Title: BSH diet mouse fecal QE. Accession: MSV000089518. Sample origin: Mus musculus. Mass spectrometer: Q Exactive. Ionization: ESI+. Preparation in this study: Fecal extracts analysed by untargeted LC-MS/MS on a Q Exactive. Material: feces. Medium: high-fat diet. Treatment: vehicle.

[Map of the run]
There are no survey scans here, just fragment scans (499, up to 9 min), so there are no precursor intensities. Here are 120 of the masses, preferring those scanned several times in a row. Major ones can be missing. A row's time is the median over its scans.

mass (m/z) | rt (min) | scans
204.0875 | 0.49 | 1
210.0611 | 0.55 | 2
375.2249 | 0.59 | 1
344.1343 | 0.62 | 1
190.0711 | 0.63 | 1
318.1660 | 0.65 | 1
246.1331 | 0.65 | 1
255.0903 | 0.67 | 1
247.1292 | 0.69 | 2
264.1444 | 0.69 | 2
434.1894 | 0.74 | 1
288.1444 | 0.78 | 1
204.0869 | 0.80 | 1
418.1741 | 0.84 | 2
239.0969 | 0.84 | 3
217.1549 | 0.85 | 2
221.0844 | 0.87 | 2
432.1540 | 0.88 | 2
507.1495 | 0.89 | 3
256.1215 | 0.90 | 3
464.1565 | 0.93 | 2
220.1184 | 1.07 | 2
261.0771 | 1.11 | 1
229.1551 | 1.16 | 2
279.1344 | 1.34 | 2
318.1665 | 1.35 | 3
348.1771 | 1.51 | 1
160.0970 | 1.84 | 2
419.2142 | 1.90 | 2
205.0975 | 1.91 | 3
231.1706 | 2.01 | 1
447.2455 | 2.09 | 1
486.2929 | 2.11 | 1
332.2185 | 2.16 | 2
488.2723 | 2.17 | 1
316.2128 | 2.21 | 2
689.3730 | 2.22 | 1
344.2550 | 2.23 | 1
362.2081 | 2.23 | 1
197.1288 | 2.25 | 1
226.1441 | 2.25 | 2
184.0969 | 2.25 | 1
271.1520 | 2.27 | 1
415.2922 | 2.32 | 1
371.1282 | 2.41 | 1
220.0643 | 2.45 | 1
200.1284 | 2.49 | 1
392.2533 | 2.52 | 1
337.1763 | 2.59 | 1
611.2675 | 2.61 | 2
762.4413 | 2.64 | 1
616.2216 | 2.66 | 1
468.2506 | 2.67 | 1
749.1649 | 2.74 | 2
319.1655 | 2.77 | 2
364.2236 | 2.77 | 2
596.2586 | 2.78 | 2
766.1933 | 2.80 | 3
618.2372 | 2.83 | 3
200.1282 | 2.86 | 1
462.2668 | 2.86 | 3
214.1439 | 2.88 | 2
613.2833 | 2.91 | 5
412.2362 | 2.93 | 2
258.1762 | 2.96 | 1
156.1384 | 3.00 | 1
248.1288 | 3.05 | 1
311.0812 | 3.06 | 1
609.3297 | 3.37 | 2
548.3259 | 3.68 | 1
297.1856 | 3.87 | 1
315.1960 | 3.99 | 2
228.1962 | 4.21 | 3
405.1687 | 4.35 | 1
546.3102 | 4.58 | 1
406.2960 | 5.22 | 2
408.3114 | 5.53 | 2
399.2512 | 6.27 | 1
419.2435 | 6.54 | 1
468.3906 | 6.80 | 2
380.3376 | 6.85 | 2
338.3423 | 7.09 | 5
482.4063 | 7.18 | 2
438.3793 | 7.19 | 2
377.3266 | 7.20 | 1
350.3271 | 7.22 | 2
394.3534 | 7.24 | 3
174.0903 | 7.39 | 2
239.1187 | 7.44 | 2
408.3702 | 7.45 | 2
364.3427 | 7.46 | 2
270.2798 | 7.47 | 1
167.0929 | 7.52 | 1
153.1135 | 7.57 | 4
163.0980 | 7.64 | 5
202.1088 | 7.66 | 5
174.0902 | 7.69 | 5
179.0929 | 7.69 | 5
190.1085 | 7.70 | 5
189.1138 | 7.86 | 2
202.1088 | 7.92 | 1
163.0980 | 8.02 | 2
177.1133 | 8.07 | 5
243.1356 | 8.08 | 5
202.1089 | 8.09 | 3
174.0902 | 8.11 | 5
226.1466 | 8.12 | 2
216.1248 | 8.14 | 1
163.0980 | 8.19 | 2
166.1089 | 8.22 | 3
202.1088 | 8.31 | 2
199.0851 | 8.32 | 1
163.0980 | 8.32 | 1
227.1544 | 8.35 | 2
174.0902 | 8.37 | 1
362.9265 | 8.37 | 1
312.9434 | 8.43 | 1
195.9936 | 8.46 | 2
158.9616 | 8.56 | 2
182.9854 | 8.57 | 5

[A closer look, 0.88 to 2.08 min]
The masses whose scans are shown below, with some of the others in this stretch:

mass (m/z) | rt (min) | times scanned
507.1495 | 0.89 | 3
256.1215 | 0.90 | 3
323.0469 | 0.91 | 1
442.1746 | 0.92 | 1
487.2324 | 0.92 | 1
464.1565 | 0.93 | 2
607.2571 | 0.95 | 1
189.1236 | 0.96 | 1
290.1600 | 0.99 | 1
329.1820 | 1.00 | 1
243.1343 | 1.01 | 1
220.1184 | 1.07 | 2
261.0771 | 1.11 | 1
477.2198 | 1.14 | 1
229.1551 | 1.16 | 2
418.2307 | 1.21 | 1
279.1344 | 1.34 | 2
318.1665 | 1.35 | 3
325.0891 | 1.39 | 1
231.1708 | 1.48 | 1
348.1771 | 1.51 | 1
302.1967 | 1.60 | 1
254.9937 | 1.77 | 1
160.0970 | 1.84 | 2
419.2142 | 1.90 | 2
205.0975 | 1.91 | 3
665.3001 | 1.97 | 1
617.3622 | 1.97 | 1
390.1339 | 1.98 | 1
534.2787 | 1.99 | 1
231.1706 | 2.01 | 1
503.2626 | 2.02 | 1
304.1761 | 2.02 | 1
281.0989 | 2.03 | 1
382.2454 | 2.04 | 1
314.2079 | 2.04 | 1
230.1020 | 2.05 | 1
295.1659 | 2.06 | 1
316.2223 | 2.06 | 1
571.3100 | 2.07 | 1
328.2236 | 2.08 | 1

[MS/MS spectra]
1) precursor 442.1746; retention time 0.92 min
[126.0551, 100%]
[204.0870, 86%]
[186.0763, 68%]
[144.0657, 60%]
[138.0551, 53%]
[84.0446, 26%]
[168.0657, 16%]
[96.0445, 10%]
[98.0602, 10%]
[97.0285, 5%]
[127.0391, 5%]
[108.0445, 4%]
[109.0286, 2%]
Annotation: Candidate ion formulas, none certain: C17H32NO10S+, score 0.37; C19H29N3O7P+, score 0.09. Small ions: 168.0657 C8H10NO3+, 144.0657 C6H10NO3+, 138.0551 C7H8NO2+, 126.0551 C6H8NO2+, 98.0602 C5H8NO+, 97.0285 C5H5O2+, 96.0445 C5H6NO+, 84.0446 C4H6NO+.

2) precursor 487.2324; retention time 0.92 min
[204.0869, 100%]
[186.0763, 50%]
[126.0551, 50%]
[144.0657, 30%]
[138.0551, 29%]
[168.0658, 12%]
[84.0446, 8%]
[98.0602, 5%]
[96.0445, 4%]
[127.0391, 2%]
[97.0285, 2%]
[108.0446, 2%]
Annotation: Small ions: 168.0658 C8H10NO3+, 144.0657 C6H10NO3+, 138.0551 C7H8NO2+, 126.0551 C6H8NO2+, 84.0446 C4H6NO+.

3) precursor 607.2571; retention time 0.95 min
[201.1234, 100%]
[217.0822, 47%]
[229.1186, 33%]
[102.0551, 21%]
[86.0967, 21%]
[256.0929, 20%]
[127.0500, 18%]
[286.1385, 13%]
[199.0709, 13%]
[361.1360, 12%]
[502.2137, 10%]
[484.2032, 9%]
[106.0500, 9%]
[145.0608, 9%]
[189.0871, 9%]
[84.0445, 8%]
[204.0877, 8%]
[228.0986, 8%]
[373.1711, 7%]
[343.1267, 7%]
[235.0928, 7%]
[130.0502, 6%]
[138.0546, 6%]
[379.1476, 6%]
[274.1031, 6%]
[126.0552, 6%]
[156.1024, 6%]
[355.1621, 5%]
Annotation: C23H39N6O13+; most likely C23H38N6O13 as [M+H]+. No structure assigned.
Peak assignments:
- 84.0445 = C4H6NO+
- 86.0967 = C5H12N+
- 102.0551 = C4H8NO2+
- 106.0500 = C3H8NO3+
- 126.0552 = C6H8NO2+
- 127.0500 = C5H7N2O2+
- 130.0502 = C5H8NO3+
- 138.0546 = C7H8NO2+
- 145.0608 = C5H9N2O3+
- 156.1024 = C8H14NO2+
- 189.0871 = C7H13N2O4+
- 199.0709 = C8H11N2O4+
- 201.1234 = C9H17N2O3+
- 217.0822 = C8H13N2O5+
- 228.0986 = C9H14N3O4+
- 229.1186 = C10H17N2O4+
- 235.0928 = C8H15N2O6+
- 256.0929 = C10H14N3O5+
- 274.1031 = C10H16N3O6+
- 355.1621 = C15H23N4O6+
- 361.1360 = C13H21N4O8+
- 502.2137 = C20H32N5O10+

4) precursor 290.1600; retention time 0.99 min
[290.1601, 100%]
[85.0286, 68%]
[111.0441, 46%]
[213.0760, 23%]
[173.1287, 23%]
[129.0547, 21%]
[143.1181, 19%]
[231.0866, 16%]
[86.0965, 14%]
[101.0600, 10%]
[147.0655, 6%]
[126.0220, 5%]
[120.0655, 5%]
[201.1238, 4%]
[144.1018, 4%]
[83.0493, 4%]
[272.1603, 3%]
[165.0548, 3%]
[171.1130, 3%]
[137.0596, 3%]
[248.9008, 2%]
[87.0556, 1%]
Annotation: [M+H]+ of CAR 6:1;O2, C13H23NO6 (rule-based lipid annotation). Only the carbons, unsaturation and extra oxygens of the chain are known.
Peak assignments:
- 83.0493 = C5H7O+
- 85.0286 = C4H5O2+
- 86.0965 = C5H12N+
- 101.0600 = C5H9O2+
- 111.0441 = C6H7O2+
- 120.0655 = C4H10NO3+
- 129.0547 = C6H9O3+
- 144.1018 = C7H14NO2+
- 147.0655 = C6H11O4+
- 213.0760 = C10H13O5+
- 231.0866 = C10H15O6+ loss of C3H9N
- 290.1601 = C13H24NO6+ (precursor)

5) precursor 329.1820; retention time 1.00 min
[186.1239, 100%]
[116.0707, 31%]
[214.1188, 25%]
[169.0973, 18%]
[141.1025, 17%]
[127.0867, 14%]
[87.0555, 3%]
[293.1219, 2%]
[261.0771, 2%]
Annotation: Tentatively Asn-Val-Pro, CC(C)C(NC(=O)C(N)CC(N)=O)C(=O)N1CCCC1C(=O)O or a related isomer (C14H24N4O5, [M+H]+).
Peak assignments:
- 116.0707 = C5H10NO2+
- 127.0867 = C6H11N2O+
- 141.1025 = C7H13N2O+
- 169.0973 = C8H13N2O2+
- 186.1239 = C8H16N3O2+
- 214.1188 = C9H16N3O3+

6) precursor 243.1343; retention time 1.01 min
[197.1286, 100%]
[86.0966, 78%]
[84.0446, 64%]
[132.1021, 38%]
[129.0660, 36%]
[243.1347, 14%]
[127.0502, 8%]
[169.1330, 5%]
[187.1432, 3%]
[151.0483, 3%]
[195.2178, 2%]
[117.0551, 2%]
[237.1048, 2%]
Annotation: C11H19N2O4+; most likely C11H18N2O4 as [M+H]+. No structure assigned.
Peak assignments:
- 84.0446 = C4H6NO+
- 86.0966 = C5H12N+
- 127.0502 = C5H7N2O2+
- 129.0660 = C5H9N2O2+
- 132.1021 = C6H14NO2+
- 169.1330 = C9H17N2O+ loss of C2H2O3
- 197.1286 = C10H17N2O2+ loss of CH2O2
- 243.1347 = C11H19N2O4+ (precursor)
Ranked candidates for C11H18N2O4 [M+H]+:
- 3-(5-butan-2-yl-3,6-dioxopiperazin-2-yl)propanoic acid, CCC(C)C1NC(=O)C(CCC(=O)O)NC1=O 7%
- PyroglutamylIsoleucine, CCC(C)C(NC(=O)C1CCC(=O)N1)C(=O)O 6%
- Pyroglutamylleucine, CC(C)CC(NC(=O)C1CCC(=O)N1)C(=O)O 5%
- not listed 82%

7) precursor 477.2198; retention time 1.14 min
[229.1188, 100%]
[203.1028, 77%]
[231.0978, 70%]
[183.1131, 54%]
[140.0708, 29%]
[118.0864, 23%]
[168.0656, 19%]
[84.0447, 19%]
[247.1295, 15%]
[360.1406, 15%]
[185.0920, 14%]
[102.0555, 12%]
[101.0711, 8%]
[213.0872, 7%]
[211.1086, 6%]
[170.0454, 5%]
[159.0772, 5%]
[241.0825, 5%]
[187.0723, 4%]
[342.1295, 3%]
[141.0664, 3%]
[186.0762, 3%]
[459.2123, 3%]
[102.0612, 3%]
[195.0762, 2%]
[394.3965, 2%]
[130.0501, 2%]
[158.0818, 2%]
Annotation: C19H33N4O10+; most likely C19H32N4O10 as [M+H]+. No structure assigned.
Peak assignments:
- 84.0447 = C4H6NO+
- 101.0711 = C4H9N2O+
- 102.0555 = C4H8NO2+
- 118.0864 = C5H12NO2+
- 140.0708 = C7H10NO2+
- 159.0772 = C6H11N2O3+
- 168.0656 = C8H10NO3+
- 170.0454 = C7H8NO4+
- 183.1131 = C9H15N2O2+
- 185.0920 = C8H13N2O3+
- 203.1028 = C8H15N2O4+
- 211.1086 = C10H15N2O3+
- 213.0872 = C9H13N2O4+
- 229.1188 = C10H17N2O4+
- 231.0978 = C9H15N2O5+
- 241.0825 = C10H13N2O5+
- 247.1295 = C10H19N2O5+
- 360.1406 = C14H22N3O8+
Ranked candidates for C19H32N4O10 [M+H]+:
- CC(C)C(NC(=O)C(CCC(=O)O)NC(=O)C(CCC(=O)O)NC(=O)C(N)C(C)O)C(=O)O (in silico) 16%
- not listed 84%

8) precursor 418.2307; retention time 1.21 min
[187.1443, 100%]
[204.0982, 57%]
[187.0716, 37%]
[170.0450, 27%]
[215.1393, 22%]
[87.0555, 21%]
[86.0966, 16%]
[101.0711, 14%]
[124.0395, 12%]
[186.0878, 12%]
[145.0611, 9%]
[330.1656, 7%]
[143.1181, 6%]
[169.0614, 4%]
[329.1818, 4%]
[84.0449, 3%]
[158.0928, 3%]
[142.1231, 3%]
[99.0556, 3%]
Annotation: C17H32N5O7+; most likely C17H31N5O7 as [M+H]+. No structure assigned.
Peak assignments:
- 86.0966 = C5H12N+
- 87.0555 = C3H7N2O+
- 101.0711 = C4H9N2O+
- 124.0395 = C6H6NO2+
- 143.1181 = C7H15N2O+
- 145.0611 = C5H9N2O3+
- 169.0614 = C7H9N2O3+
- 170.0450 = C7H8NO4+
- 186.0878 = C7H12N3O3+
- 187.0716 = C7H11N2O4+
- 187.1443 = C9H19N2O2+
- 204.0982 = C7H14N3O4+
- 215.1393 = C10H19N2O3+
- 330.1656 = C14H24N3O6+ loss of C3H8N2O
Ranked candidates for C17H31N5O7 [M+H]+:
- CC(C)CC(NC(=O)C(N)C(C)O)C(=O)NC(CC(N)=O)C(=O)NC(C)C(=O)O (in silico) 10%
- CCC(C)C(NC(=O)C(N)C(C)O)C(=O)NC(CC(N)=O)C(=O)NC(C)C(=O)O (in silico) 4%
- not listed 86%

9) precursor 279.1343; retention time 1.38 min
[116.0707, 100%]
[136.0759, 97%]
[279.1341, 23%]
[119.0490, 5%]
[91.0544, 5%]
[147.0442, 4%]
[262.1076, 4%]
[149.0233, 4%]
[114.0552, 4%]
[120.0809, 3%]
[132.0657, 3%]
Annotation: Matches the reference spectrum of tyrosyl-proline. Formula C14H18N2O4, ion [M+H]+, structure Oc1ccc(CC(N)C(=O)N2CCCC2C(=O)O)cc1. Regioisomers cannot be ruled out by MS2.
Peak assignments:
- 91.0544 = C7H7+ benzyl/tropylium
- 114.0552 = C5H8NO2+
- 116.0707 = C5H10NO2+
- 119.0490 = C8H7O+
- 136.0759 = C8H10NO+ tyrosine immonium
- 147.0442 = C9H7O2+
- 262.1076 = C14H16NO4+ loss of NH3
- 279.1341 = C14H19N2O4+ (precursor)

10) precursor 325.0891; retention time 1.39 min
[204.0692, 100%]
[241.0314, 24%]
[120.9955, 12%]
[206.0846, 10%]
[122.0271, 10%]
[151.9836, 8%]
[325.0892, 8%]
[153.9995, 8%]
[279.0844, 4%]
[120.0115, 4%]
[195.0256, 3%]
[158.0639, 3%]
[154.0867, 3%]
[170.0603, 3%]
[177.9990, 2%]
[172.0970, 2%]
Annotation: C11H21N2O5S2+; most likely C11H20N2O5S2 as [M+H]+. No structure assigned.
Peak assignments:
- 120.9955 = C3H5O3S+
- 122.0271 = C3H8NO2S+
- 151.9836 = C3H6NO2S2+
- 153.9995 = C3H8NO2S2+
- 204.0692 = C8H14NO3S+
- 206.0846 = C8H16NO3S+
- 241.0314 = C6H13N2O4S2+ loss of C5H8O
- 325.0892 = C11H21N2O5S2+ (precursor)
Ranked candidates for C11H20N2O5S2 [M+H]+:
- CCCCC(=O)NC(CSSCC(N)C(=O)O)C(=O)O (in silico) 22%
- not listed 78%

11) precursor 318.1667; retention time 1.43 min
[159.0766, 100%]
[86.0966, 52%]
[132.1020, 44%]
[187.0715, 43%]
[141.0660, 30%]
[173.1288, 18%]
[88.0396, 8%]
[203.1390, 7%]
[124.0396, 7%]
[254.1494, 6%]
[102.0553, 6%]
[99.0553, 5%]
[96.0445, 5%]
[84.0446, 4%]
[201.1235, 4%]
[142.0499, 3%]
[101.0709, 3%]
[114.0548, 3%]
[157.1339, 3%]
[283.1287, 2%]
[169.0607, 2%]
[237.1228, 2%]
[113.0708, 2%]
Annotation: C13H24N3O6+; most likely C13H23N3O6 as [M+H]+. No structure assigned.
Peak assignments:
- 84.0446 = C4H6NO+
- 86.0966 = C5H12N+
- 88.0396 = C3H6NO2+
- 96.0445 = C5H6NO+
- 99.0553 = C4H7N2O+
- 102.0553 = C4H8NO2+
- 124.0396 = C6H6NO2+
- 132.1020 = C6H14NO2+
- 141.0660 = C6H9N2O2+
- 159.0766 = C6H11N2O3+
- 173.1288 = C8H17N2O2+
- 187.0715 = C7H11N2O4+
- 203.1390 = C9H19N2O3+
- 254.1494 = C12H20N3O3+ loss of CH2O2 + H2O

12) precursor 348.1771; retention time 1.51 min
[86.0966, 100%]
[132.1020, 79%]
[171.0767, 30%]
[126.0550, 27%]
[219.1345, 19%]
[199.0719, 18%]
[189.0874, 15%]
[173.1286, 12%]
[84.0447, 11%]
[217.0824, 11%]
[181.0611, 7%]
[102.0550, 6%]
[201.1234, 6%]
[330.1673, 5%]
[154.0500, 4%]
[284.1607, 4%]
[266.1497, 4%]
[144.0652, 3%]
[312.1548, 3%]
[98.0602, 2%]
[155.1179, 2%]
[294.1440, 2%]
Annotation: C14H26N3O7+; most likely C14H25N3O7 as [M+H]+. No structure assigned.
Peak assignments:
- 84.0447 = C4H6NO+
- 86.0966 = C5H12N+
- 102.0550 = C4H8NO2+
- 126.0550 = C6H8NO2+
- 132.1020 = C6H14NO2+
- 154.0500 = C7H8NO3+
- 171.0767 = C7H11N2O3+
- 173.1286 = C8H17N2O2+
- 181.0611 = C8H9N2O3+
- 189.0874 = C7H13N2O4+
- 199.0719 = C8H11N2O4+
- 201.1234 = C9H17N2O3+
- 217.0824 = C8H13N2O5+
- 219.1345 = C9H19N2O4+
- 284.1607 = C13H22N3O4+ loss of CH2O2 + H2O
- 330.1673 = C14H24N3O6+ loss of H2O
Ranked candidates for C14H25N3O7 [M+H]+:
- Glu-Ser-Leu, CC(C)CC(NC(=O)C(CO)NC(=O)C(N)CCC(=O)O)C(=O)O 10%
- Glu-Ser-Ile, CCC(C)C(NC(=O)C(CO)NC(=O)C(N)CCC(=O)O)C(=O)O 4%
- not listed 86%

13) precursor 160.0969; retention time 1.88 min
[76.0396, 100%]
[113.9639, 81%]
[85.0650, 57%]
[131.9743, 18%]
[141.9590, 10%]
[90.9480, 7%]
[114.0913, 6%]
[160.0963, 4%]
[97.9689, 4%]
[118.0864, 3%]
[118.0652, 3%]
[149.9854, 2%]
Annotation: C7H14NO3+; most likely C7H13NO3 as [M+H]+. No structure assigned.
Peak assignments:
- 76.0396 = C2H6NO2+ loss of C5H8O
- 85.0650 = C5H9O+ loss of C2H5NO2
- 114.0913 = C6H12NO+ loss of CH2O2
- 160.0963 = C7H14NO3+ (precursor)
Ranked candidates for C7H13NO3 [M+H]+:
- Gly-C5:0, CCCCC(=O)NCC(=O)O 7%
- Isovalerylglycine, CC(C)CC(=O)NCC(=O)O 7%
- not listed 86%

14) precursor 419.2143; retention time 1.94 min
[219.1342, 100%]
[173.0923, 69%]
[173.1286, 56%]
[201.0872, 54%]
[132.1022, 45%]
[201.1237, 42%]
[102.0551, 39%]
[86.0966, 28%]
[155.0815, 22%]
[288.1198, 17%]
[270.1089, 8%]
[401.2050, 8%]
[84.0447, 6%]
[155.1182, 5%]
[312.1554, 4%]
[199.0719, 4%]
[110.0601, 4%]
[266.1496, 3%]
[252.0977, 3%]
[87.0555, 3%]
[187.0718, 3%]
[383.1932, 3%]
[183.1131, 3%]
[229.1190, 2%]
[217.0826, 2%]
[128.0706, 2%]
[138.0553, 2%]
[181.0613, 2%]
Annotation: C17H31N4O8+; most likely C17H30N4O8 as [M+H]+. No structure assigned.
Peak assignments:
- 84.0447 = C4H6NO+
- 86.0966 = C5H12N+
- 102.0551 = C4H8NO2+
- 132.1022 = C6H14NO2+
- 155.0815 = C7H11N2O2+
- 155.1182 = C8H15N2O+
- 173.0923 = C7H13N2O3+
- 173.1286 = C8H17N2O2+
- 199.0719 = C8H11N2O4+
- 201.0872 = C8H13N2O4+
- 201.1237 = C9H17N2O3+
- 219.1342 = C9H19N2O4+
- 270.1089 = C11H16N3O5+
- 288.1198 = C11H18N3O6+
- 312.1554 = C14H22N3O5+
- 401.2050 = C17H29N4O7+ loss of H2O
Ranked candidates for C17H30N4O8 [M+H]+:
- CC(C)CC(NC(=O)C(CO)NC(=O)C(CCC(=O)O)NC(=O)C(C)N)C(=O)O (in silico) 13%
- CCC(C)C(NC(=O)C(CO)NC(=O)C(CCC(=O)O)NC(=O)C(C)N)C(=O)O (in silico) 4%
- not listed 83%

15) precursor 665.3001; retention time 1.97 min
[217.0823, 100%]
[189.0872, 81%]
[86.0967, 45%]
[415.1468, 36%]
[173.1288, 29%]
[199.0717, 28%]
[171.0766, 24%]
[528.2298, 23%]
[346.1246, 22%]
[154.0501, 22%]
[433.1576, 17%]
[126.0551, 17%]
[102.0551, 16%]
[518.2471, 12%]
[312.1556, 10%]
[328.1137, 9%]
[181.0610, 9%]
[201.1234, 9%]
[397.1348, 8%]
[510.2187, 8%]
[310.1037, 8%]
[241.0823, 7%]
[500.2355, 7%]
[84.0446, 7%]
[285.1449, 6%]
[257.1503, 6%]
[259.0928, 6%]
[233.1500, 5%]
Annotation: C26H45N6O14+; most likely C26H44N6O14 as [M+H]+. No structure assigned. Class: Polypeptides.
Peak assignments:
- 84.0446 = C4H6NO+
- 86.0967 = C5H12N+
- 102.0551 = C4H8NO2+
- 126.0551 = C6H8NO2+
- 154.0501 = C7H8NO3+
- 171.0766 = C7H11N2O3+
- 173.1288 = C8H17N2O2+
- 181.0610 = C8H9N2O3+
- 189.0872 = C7H13N2O4+
- 199.0717 = C8H11N2O4+
- 201.1234 = C9H17N2O3+
- 217.0823 = C8H13N2O5+
- 233.1500 = C10H21N2O4+
- 241.0823 = C10H13N2O5+
- 259.0928 = C10H15N2O6+
- 285.1449 = C13H21N2O5+
- 310.1037 = C13H16N3O6+
- 312.1556 = C14H22N3O5+
- 346.1246 = C13H20N3O8+
- 415.1468 = C16H23N4O9+
- 433.1576 = C16H25N4O10+
- 510.2187 = C21H36NO13+
- 518.2471 = C21H36N5O10+

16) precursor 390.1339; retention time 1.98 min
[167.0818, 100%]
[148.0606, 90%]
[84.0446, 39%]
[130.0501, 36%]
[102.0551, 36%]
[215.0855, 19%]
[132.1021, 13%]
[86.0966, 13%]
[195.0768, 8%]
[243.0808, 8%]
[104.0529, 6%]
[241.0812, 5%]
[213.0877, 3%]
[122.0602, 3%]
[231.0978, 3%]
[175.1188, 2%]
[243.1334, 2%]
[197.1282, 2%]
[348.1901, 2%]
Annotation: The ion is C15H24N3O7S+. Class: Polypeptides.
Peak assignments:
- 84.0446 = C4H6NO+
- 86.0966 = C5H12N+
- 102.0551 = C4H8NO2+
- 104.0529 = C4H10NS+
- 130.0501 = C5H8NO3+
- 132.1021 = C6H14NO2+
- 148.0606 = C5H10NO4+
- 167.0818 = C8H11N2O2+
- 195.0768 = C9H11N2O3+
- 215.0855 = C9H15N2O2S+
- 243.0808 = C10H15N2O3S+
Ranked candidates:
- Glu-Met-Glu, CSCCC(NC(=O)C(N)CCC(=O)O)C(=O)NC(CCC(=O)O)C(=O)O as [M+H-H2O]+ 24%
- CSCCC(NC(=O)C1CCC(=O)N1)C(=O)NC(CCC(=O)O)C(=O)O as [M+H]+ (in silico) 13%
- not listed 63%

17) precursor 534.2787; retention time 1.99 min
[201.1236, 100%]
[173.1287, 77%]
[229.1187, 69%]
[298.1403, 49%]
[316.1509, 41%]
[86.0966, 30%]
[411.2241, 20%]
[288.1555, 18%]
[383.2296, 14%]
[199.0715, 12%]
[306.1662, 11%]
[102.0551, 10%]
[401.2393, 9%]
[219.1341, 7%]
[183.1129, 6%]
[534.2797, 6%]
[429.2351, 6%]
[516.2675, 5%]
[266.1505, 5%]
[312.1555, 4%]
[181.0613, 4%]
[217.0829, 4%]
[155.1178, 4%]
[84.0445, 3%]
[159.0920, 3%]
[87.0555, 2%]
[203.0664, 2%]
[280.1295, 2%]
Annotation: C22H40N5O10+; most likely C22H39N5O10 as [M+H]+. No structure assigned.
Peak assignments:
- 86.0966 = C5H12N+
- 102.0551 = C4H8NO2+
- 155.1178 = C8H15N2O+
- 173.1287 = C8H17N2O2+
- 181.0613 = C8H9N2O3+
- 183.1129 = C9H15N2O2+
- 199.0715 = C8H11N2O4+
- 201.1236 = C9H17N2O3+
- 217.0829 = C8H13N2O5+
- 219.1341 = C9H19N2O4+
- 229.1187 = C10H17N2O4+
- 266.1505 = C13H20N3O3+
- 288.1555 = C12H22N3O5+
- 298.1403 = C13H20N3O5+
- 306.1662 = C12H24N3O6+
- 312.1555 = C14H22N3O5+
- 316.1509 = C13H22N3O6+
- 383.2296 = C18H31N4O5+
- 429.2351 = C19H33N4O7+
- 516.2675 = C22H38N5O9+ loss of H2O
- 534.2797 = C22H40N5O10+ (precursor)
Ranked candidates for C22H39N5O10 [M+H]+:
- CC(C)CC(NC(=O)C(CO)NC(=O)C(CCC(=O)O)NC(=O)C(N)C(C)C)C(=O)NC(CO)C(=O)O (in silico) 6%
- CCC(C)C(NC(=O)C(CO)NC(=O)C(CCC(=O)O)NC(=O)C(N)C(C)C)C(=O)NC(CO)C(=O)O (in silico) 4%
- not listed 90%

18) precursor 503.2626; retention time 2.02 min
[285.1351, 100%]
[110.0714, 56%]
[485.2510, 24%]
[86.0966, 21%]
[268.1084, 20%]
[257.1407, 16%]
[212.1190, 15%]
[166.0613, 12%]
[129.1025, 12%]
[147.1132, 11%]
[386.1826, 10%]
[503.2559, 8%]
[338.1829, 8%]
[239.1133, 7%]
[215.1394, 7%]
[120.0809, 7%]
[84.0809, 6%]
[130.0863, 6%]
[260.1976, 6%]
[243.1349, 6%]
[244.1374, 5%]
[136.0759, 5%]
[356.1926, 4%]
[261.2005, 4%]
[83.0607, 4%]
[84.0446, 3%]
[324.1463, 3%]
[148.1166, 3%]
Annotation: C24H35N6O6+; most likely C24H34N6O6 as [M+H]+. No structure assigned.
Peak assignments:
- 84.0809 = C5H10N+
- 86.0966 = C5H12N+
- 110.0714 = C5H8N3+
- 120.0809 = C8H10N+
- 129.1025 = C6H13N2O+
- 130.0863 = C6H12NO2+
- 136.0759 = C8H10NO+
- 147.1132 = C6H15N2O2+
- 166.0613 = C7H8N3O2+
- 212.1190 = C13H14N3+
- 215.1394 = C10H19N2O3+
- 239.1133 = C10H15N4O3+
- 257.1407 = C14H17N4O+
- 260.1976 = C12H26N3O3+
- 268.1084 = C15H14N3O2+
- 285.1351 = C15H17N4O2+
- 338.1829 = C15H24N5O4+
- 356.1926 = C15H26N5O5+
- 386.1826 = C19H24N5O4+
- 485.2510 = C24H33N6O5+ loss of H2O
Ranked candidates for C24H34N6O6 [M+H]+:
- CC(C)C(NC(=O)C(NC(=O)C(Cc1cnc[nH]1)NC(=O)C(N)Cc1ccccc1)C(C)O)C(=O)O (in silico) 23%
- not listed 77%

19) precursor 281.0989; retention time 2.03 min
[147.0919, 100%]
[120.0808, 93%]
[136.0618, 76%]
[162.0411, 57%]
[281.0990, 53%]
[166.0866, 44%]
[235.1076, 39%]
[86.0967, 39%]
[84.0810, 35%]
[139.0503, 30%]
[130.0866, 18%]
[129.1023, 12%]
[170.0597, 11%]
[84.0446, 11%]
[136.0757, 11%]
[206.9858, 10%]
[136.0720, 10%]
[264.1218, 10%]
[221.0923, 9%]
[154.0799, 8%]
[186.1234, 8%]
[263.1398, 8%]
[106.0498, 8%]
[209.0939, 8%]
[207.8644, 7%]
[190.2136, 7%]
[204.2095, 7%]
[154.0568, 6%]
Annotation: Small ions: 162.0411 C6H4N5O+, 136.0618 C5H6N5+, 106.0498 C3H8NO3+, 84.0446 C4H6NO+.

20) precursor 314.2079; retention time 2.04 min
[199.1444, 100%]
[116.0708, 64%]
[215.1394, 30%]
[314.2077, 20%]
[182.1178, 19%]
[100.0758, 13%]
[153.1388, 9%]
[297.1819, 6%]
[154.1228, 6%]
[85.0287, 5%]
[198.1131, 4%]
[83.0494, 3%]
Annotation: C15H28N3O4+; most likely C15H27N3O4 as [M+H]+. No structure assigned.
Peak assignments:
- 85.0287 = C4H5O2+
- 100.0758 = C5H10NO+
- 116.0708 = C5H10NO2+
- 153.1388 = C9H17N2+
- 154.1228 = C9H16NO+
- 182.1178 = C10H16NO2+
- 199.1444 = C10H19N2O2+
- 215.1394 = C10H19N2O3+ loss of C5H9NO
- 297.1819 = C15H25N2O4+ loss of NH3
- 314.2077 = C15H28N3O4+ (precursor)

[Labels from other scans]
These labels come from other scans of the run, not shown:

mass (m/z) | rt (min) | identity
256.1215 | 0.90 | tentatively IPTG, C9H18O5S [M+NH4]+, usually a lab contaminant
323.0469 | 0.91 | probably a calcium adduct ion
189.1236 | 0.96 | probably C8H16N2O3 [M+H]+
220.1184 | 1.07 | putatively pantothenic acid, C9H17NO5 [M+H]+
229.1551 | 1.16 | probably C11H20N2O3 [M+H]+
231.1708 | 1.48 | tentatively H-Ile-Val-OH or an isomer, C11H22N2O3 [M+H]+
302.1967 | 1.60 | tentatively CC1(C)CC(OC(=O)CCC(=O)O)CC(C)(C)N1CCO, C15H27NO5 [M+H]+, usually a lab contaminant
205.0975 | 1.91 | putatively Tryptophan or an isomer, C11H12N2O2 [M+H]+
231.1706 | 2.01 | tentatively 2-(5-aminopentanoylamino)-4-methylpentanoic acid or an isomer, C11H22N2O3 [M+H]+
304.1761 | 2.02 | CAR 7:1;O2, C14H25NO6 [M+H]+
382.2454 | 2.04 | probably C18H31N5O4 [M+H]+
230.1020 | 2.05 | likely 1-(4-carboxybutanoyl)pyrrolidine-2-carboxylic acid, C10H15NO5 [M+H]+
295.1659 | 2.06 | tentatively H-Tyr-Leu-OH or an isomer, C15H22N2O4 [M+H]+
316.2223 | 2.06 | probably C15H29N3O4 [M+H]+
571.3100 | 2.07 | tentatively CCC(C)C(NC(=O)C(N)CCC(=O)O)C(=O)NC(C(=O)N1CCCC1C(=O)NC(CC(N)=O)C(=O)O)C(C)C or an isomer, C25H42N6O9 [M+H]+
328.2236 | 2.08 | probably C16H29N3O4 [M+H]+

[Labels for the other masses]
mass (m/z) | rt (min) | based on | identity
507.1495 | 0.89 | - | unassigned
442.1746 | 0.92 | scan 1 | unassigned
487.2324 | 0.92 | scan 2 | unassigned
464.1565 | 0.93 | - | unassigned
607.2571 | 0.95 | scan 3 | probably C23H38N6O13 [M+H]+
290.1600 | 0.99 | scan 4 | CAR 6:1;O2, C13H23NO6 [M+H]+
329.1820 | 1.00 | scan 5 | tentatively Asn-Val-Pro or an isomer, C14H24N4O5 [M+H]+
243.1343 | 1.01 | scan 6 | probably C11H18N2O4 [M+H]+
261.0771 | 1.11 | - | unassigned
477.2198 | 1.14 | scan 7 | probably C19H32N4O10 [M+H]+
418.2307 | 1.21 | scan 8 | probably C17H31N5O7 [M+H]+
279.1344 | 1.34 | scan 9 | putatively tyrosyl-proline, C14H18N2O4 [M+H]+
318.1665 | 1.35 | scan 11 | probably C13H23N3O6 [M+H]+
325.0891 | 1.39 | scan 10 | probably C11H20N2O5S2 [M+H]+
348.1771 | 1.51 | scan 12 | probably C14H25N3O7 [M+H]+
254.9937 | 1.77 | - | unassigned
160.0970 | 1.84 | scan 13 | probably C7H13NO3 [M+H]+
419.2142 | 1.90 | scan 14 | probably C17H30N4O8 [M+H]+
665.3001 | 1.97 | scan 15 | probably C26H44N6O14 [M+H]+
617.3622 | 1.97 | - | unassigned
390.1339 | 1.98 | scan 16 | C15H24N3O7S+
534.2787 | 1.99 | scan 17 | probably C22H39N5O10 [M+H]+
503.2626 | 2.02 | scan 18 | probably C24H34N6O6 [M+H]+
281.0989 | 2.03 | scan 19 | unassigned
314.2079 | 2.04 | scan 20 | probably C15H27N3O4 [M+H]+